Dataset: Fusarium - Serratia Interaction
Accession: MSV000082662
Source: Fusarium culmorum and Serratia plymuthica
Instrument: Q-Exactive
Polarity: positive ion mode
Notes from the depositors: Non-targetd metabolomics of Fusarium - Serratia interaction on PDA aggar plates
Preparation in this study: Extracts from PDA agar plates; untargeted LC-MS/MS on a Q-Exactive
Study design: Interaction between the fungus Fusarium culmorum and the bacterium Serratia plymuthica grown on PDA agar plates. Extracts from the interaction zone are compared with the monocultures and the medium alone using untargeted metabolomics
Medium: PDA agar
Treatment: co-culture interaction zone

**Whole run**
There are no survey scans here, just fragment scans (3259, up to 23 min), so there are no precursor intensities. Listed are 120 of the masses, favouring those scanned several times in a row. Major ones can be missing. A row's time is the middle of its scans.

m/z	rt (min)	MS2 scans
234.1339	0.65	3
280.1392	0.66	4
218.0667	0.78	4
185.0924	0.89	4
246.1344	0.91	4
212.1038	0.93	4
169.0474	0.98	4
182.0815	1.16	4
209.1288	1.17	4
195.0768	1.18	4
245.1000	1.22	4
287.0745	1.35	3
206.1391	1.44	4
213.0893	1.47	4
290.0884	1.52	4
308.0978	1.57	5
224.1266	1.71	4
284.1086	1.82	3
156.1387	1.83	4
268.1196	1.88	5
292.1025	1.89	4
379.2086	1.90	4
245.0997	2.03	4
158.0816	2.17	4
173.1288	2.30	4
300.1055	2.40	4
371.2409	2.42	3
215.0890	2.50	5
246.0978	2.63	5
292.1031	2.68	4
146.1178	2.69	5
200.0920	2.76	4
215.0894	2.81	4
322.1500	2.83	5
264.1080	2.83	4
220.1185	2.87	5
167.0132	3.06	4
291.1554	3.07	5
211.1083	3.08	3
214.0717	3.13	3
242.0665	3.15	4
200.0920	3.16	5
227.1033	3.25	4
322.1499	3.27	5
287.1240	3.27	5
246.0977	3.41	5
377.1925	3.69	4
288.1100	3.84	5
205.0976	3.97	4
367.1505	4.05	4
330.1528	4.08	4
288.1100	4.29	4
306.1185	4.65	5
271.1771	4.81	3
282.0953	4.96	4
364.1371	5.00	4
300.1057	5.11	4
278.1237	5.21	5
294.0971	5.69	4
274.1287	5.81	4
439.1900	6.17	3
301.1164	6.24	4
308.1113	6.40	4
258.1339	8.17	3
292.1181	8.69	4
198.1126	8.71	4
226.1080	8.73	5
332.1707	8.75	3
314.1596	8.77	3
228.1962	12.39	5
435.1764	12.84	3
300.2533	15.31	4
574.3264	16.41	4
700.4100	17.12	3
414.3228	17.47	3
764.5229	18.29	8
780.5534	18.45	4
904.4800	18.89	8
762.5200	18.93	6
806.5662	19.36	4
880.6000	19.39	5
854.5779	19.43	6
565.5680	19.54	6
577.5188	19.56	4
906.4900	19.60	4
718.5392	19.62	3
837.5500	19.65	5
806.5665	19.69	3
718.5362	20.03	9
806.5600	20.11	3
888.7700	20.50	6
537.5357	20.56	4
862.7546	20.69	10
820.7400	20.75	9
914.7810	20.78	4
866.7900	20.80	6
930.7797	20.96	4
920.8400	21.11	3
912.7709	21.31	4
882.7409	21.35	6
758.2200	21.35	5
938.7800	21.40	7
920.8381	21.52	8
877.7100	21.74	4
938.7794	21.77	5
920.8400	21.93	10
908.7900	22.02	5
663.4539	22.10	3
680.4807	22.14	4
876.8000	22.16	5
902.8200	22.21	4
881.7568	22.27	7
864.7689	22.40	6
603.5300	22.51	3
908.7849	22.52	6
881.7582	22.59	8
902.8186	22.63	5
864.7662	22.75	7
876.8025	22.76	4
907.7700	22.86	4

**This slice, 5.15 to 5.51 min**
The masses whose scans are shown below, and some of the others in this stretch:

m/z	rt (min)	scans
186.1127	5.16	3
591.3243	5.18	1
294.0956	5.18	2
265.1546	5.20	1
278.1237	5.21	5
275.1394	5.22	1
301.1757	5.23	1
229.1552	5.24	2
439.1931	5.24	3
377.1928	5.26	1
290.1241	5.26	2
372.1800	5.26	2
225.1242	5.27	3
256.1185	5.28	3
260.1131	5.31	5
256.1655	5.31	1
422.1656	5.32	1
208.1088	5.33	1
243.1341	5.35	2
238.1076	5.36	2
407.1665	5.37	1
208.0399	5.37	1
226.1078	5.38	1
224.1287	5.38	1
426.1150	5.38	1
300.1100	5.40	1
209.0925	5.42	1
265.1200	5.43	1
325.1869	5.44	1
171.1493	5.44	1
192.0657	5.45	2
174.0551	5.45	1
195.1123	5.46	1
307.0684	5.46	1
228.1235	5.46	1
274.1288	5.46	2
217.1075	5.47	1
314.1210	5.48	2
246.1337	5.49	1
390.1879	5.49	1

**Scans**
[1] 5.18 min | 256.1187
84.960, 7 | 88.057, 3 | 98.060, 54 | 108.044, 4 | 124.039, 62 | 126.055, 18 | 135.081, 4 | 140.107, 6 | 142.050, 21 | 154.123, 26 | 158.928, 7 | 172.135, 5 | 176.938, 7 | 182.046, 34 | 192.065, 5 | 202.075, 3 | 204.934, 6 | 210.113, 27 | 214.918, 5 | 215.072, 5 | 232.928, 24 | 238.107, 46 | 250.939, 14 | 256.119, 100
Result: Ion C12H18NO5+, likely [M+H]+ of C12H17NO5; structure open.
Peak formulas, by exact mass:
256.119 C12H18NO5+ precursor
238.107 C12H16NO4+ (H2O lost)
210.113 C11H16NO3+ (CH2O2 lost)
192.065 C10H10NO3+
182.046 C8H8NO4+ (C4H10O lost)
154.123 C9H16NO+ (C3H2O4 lost)
142.050 C6H8NO3+ (C6H10O2 lost)
140.107 C8H14NO+ (C4H4O4 lost)
135.081 C9H11O+ (C3H7NO4 lost)
126.055 C6H8NO2+ (C6H10O3 lost)
124.039 C6H6NO2+ (C6H12O3 lost)
108.044 C6H6NO+ (C6H12O4 lost)
98.060 C5H8NO+ (C7H10O4 lost)

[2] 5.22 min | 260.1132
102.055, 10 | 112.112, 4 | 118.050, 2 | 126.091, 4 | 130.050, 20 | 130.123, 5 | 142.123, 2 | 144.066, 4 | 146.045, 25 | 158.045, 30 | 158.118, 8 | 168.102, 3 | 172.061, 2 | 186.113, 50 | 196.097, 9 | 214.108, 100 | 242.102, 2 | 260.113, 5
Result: The ion is C11H18NO6+. Class: Carboxylic acids and derivatives.
Peak formulas, by exact mass:
260.113 C11H18NO6+ precursor
214.108 C10H16NO4+ (CH2O2 lost)
196.097 C10H14NO3+ (CH2O2 + H2O lost)
186.113 C9H16NO3+ (C2H2O3 lost)
158.118 C8H16NO2+ (C3H2O4 lost)
158.045 C6H8NO4+ (C5H10O2 lost)
146.045 C5H8NO4+ (C6H10O2 lost)
144.066 C6H10NO3+ (C5H8O3 lost)
130.123 C7H16NO+ (C4H2O5 lost)
130.050 C5H8NO3+ (C6H10O3 lost)
102.055 C4H8NO2+ (C7H10O4 lost)

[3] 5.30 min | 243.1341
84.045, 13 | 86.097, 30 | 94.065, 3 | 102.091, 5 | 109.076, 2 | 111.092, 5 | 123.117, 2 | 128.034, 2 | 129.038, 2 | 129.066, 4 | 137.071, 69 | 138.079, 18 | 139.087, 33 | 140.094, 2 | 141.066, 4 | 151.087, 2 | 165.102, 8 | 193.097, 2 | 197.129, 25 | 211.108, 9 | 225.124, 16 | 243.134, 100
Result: Ion C11H19N2O4+, likely [M+H]+ of C11H18N2O4; structure open.
Peak formulas, by exact mass:
243.134 C11H19N2O4+ precursor
225.124 C11H17N2O3+ (H2O lost)
211.108 C10H15N2O3+ (CH4O lost)
197.129 C10H17N2O2+ (CH2O2 lost)
165.102 C9H13N2O+ (C2H6O3 lost)
141.066 C6H9N2O2+ (C5H10O2 lost)
139.087 C7H11N2O+ (C4H8O3 lost)
138.079 C7H10N2O+•
137.071 C7H9N2O+ (C4H10O3 lost)
129.066 C5H9N2O2+ (C6H10O2 lost)
111.092 C6H11N2+ (C5H8O4 lost)
102.091 C5H12NO+ (C6H7NO3 lost)
86.097 C5H12N+ (C6H7NO4 lost)
84.045 C4H6NO+ (C7H13NO3 lost)

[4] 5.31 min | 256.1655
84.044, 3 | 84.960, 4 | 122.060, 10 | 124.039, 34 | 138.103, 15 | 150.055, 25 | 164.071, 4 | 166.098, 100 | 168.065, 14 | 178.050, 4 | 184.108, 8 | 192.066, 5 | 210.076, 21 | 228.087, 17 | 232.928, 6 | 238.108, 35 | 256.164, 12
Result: Best ion formula, uncertain: C12H22N3O3+.
Peak formulas, by exact mass:
256.164 C12H22N3O3+ precursor
184.108 C8H14N3O2+ (C4H8O lost)
168.065 C8H10NO3+ (C4H12N2 lost)
166.098 C8H12N3O+ (C4H10O2 lost)
164.071 C9H10NO2+
138.103 C7H12N3+ (C5H10O3 lost)
124.039 C6H6NO2+ (C6H16N2O lost)
122.060 C7H8NO+ (C5H14N2O2 lost)

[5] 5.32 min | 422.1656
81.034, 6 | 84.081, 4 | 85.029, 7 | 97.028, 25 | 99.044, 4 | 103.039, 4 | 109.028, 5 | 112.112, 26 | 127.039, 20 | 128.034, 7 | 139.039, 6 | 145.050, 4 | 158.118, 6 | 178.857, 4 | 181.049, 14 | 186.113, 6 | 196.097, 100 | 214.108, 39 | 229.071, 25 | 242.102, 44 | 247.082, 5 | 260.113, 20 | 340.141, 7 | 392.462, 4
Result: The ion is C17H28NO11+. A better scan would help confirm this.
Peak formulas, by exact mass:
340.141 C16H22NO7+
260.113 C11H18NO6+ (C6H10O5 lost)
247.082 C10H15O7+ (C7H13NO4 lost)
242.102 C11H16NO5+ (C6H12O6 lost)
229.071 C10H13O6+ (C7H15NO5 lost)
214.108 C10H16NO4+
196.097 C10H14NO3+
186.113 C9H16NO3+
181.049 C9H9O4+
158.118 C8H16NO2+
139.039 C7H7O3+
128.034 C5H6NO3+
127.039 C6H7O3+
112.112 C7H14N+
109.028 C6H5O2+
103.039 C4H7O3+
99.044 C5H7O2+
97.028 C5H5O2+
85.029 C4H5O2+
84.081 C5H10N+
81.034 C5H5O+

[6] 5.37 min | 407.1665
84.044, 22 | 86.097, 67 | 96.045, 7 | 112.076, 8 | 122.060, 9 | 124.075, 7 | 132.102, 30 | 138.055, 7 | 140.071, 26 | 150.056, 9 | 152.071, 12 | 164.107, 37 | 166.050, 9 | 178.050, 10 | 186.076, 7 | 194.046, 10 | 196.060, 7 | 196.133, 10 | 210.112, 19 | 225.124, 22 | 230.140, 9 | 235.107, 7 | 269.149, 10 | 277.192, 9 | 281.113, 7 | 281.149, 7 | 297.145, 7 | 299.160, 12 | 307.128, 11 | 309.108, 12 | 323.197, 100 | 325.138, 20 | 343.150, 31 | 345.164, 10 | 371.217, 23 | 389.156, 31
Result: Neutral losses: H2O to 389.156, CH2O2 + H2O to 343.150. Low-mass fragments fit 96.045 C5H6NO+, 86.097 C5H12N+, 84.044 C4H6NO+. Commonly read as 86.097 (leucine or isoleucine immonium), 84.044 (glutamate or glutamine fragment), though other structures fit.

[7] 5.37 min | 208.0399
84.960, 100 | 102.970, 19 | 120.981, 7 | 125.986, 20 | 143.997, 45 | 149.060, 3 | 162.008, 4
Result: Probably not a sample metabolite as such: calcium adduct ion, CaC7H10N3O2+.

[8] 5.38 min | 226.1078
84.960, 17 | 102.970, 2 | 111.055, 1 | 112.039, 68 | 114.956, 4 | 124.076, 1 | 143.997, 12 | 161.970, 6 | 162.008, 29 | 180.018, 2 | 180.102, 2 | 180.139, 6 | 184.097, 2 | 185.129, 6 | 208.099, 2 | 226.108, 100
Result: The ion is C11H16NO4+. This ion alone may not settle the call.
Peak formulas, by exact mass:
226.108 C11H16NO4+ precursor
112.039 C5H6NO2+ (C6H10O2 lost)

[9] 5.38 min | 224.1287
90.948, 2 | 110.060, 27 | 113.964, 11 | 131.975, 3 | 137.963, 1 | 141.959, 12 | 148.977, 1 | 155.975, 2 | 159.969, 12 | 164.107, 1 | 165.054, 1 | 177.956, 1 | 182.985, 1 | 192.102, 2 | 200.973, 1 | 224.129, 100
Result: The ion is C12H18NO3+.

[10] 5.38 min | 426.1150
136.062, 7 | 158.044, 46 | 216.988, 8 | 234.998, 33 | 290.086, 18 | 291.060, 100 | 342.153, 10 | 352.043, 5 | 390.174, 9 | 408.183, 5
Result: The ion is C14H22N5NaO7P+.

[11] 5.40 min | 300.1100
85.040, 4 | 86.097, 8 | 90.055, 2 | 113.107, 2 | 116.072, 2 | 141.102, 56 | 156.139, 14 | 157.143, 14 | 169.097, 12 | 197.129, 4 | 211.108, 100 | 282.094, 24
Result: Low-mass fragments fit 156.139 C9H18NO+, 86.097 C5H12N+.

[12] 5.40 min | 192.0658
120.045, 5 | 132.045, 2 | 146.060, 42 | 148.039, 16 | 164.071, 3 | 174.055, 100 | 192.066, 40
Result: The ion is C10H10NO3+.
Peak formulas, by exact mass:
192.066 C10H10NO3+ precursor
174.055 C10H8NO2+ (H2O lost)
148.039 C8H6NO2+ (C2H4O lost)
146.060 C9H8NO+ (CH2O2 lost)
120.045 C7H6NO+ (C3H4O2 lost)

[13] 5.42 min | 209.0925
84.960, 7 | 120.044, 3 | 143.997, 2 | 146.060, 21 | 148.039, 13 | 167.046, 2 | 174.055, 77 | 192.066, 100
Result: The ion is C10H13N2O3+.
Peak formulas, by exact mass:
192.066 C10H10NO3+ (NH3 lost)
174.055 C10H8NO2+ (H2O + NH3 lost)
148.039 C8H6NO2+ (C2H7NO lost)
146.060 C9H8NO+ (CH5NO2 lost)

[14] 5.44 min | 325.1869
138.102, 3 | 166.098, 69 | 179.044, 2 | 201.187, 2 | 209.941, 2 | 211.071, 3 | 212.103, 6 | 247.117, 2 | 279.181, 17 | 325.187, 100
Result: Ion C15H25N4O4+, likely [M+H]+ of C15H24N4O4; structure open. Class: Carboxylic acids and derivatives.
Peak formulas, by exact mass:
325.187 C15H25N4O4+ precursor
279.181 C14H23N4O2+ (CH2O2 lost)
212.103 C9H14N3O3+ (C6H11NO lost)
166.098 C8H12N3O+ (C7H13NO3 lost)

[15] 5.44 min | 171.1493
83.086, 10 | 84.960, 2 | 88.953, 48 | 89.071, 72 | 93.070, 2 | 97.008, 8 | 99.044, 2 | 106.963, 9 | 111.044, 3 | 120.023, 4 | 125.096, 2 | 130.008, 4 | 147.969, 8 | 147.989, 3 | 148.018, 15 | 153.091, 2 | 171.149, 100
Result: Ion C9H19N2O+, likely [M+H]+ of C9H18N2O; structure open.

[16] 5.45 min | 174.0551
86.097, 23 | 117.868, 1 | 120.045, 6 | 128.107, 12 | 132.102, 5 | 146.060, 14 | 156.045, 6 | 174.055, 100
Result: The ion is C10H8NO2+. A better scan would help confirm this.

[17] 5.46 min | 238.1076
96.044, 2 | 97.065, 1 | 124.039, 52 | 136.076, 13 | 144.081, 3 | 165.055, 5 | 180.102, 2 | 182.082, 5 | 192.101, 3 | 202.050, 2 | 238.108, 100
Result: This mass peaks at the same time as that of scan 1, and together they fit one molecule, C12H17NO5, as [M+H]+ there and [M+H-H2O]+ here. That would make the ion C12H16NO4+.
Peak formulas, by exact mass:
238.108 C12H16NO4+ precursor
192.101 C11H14NO2+ (CH2O2 lost)
182.082 C9H12NO3+ (C3H4O lost)
180.102 C10H14NO2+ (C2H2O2 lost)
165.055 C9H9O3+ (C3H7NO lost)
144.081 C10H10N+ (C2H6O4 lost)
136.076 C8H10NO+ (C4H6O3 lost)
124.039 C6H6NO2+ (C6H10O2 lost)

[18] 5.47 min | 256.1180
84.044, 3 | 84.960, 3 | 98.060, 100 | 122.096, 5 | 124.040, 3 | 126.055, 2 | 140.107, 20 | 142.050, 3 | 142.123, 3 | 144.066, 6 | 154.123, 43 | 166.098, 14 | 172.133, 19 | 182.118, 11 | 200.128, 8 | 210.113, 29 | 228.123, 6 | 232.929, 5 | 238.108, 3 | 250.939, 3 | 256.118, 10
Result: The ion is C12H18NO5+. Class: Carboxylic acids and derivatives.
Peak formulas, by exact mass:
256.118 C12H18NO5+ precursor
228.123 C11H18NO4+ (CO lost)
210.113 C11H16NO3+ (CH2O2 lost)
200.128 C10H18NO3+ (C2O2 lost)
182.118 C10H16NO2+ (C2H2O3 lost)
172.133 C9H18NO2+ (C3O3 lost)
154.123 C9H16NO+ (C3H2O4 lost)
144.066 C6H10NO3+ (C6H8O2 lost)
140.107 C8H14NO+ (C4H4O4 lost)
122.096 C8H12N+ (C4H6O5 lost)
98.060 C5H8NO+ (C7H10O4 lost)

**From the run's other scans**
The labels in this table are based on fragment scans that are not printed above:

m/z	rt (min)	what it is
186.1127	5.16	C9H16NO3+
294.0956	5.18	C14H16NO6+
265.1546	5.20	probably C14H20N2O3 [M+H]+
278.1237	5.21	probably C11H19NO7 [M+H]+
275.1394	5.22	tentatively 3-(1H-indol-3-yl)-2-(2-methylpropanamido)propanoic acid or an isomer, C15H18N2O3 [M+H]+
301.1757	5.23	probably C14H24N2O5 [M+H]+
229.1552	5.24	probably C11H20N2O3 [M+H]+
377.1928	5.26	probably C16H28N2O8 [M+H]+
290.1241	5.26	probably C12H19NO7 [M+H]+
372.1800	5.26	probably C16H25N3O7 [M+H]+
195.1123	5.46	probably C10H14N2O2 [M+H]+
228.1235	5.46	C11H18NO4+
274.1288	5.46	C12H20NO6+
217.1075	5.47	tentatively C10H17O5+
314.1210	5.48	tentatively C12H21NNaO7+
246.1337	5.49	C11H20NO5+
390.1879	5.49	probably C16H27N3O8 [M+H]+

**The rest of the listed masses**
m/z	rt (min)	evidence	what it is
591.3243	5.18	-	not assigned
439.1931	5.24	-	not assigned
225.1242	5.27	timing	probably [M+H-H2O]+ of the molecule that gives 243.1341 (C11H18N2O4)
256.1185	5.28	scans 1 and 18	probably C12H17NO5 [M+H]+
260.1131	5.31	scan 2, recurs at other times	C11H18NO6+ (perhaps background, or a peak's tail)
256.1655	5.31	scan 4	tentatively C12H22N3O3+
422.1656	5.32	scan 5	probably C17H28NO11+
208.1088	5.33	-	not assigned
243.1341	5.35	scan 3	probably C11H18N2O4 [M+H]+
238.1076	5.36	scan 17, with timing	probably [M+H-H2O]+ of the molecule that gives 256.1185 (C12H17NO5)
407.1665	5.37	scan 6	not assigned
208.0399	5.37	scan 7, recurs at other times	probably a calcium adduct ion (perhaps background, or a peak's tail)
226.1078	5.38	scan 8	probably C11H16NO4+
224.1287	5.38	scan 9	probably C12H18NO3+
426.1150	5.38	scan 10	probably C14H22N5NaO7P+
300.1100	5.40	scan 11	not assigned
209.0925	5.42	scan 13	C10H13N2O3+
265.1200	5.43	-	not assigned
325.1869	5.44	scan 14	probably C15H24N4O4 [M+H]+
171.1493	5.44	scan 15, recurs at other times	probably C9H18N2O [M+H]+ (perhaps background, or a peak's tail)
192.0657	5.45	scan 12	C10H10NO3+
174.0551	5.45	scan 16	probably C10H8NO2+
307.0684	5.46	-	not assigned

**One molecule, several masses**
- At 5.28 min, 2 masses probably come from one molecule, C12H17NO5: 256.1185 [M+H]+ and 238.1076 [M+H-H2O]+.
- At 5.35 min, 2 masses probably come from one molecule, C11H18N2O4: 243.1341 [M+H]+ and 225.1242 [M+H-H2O]+.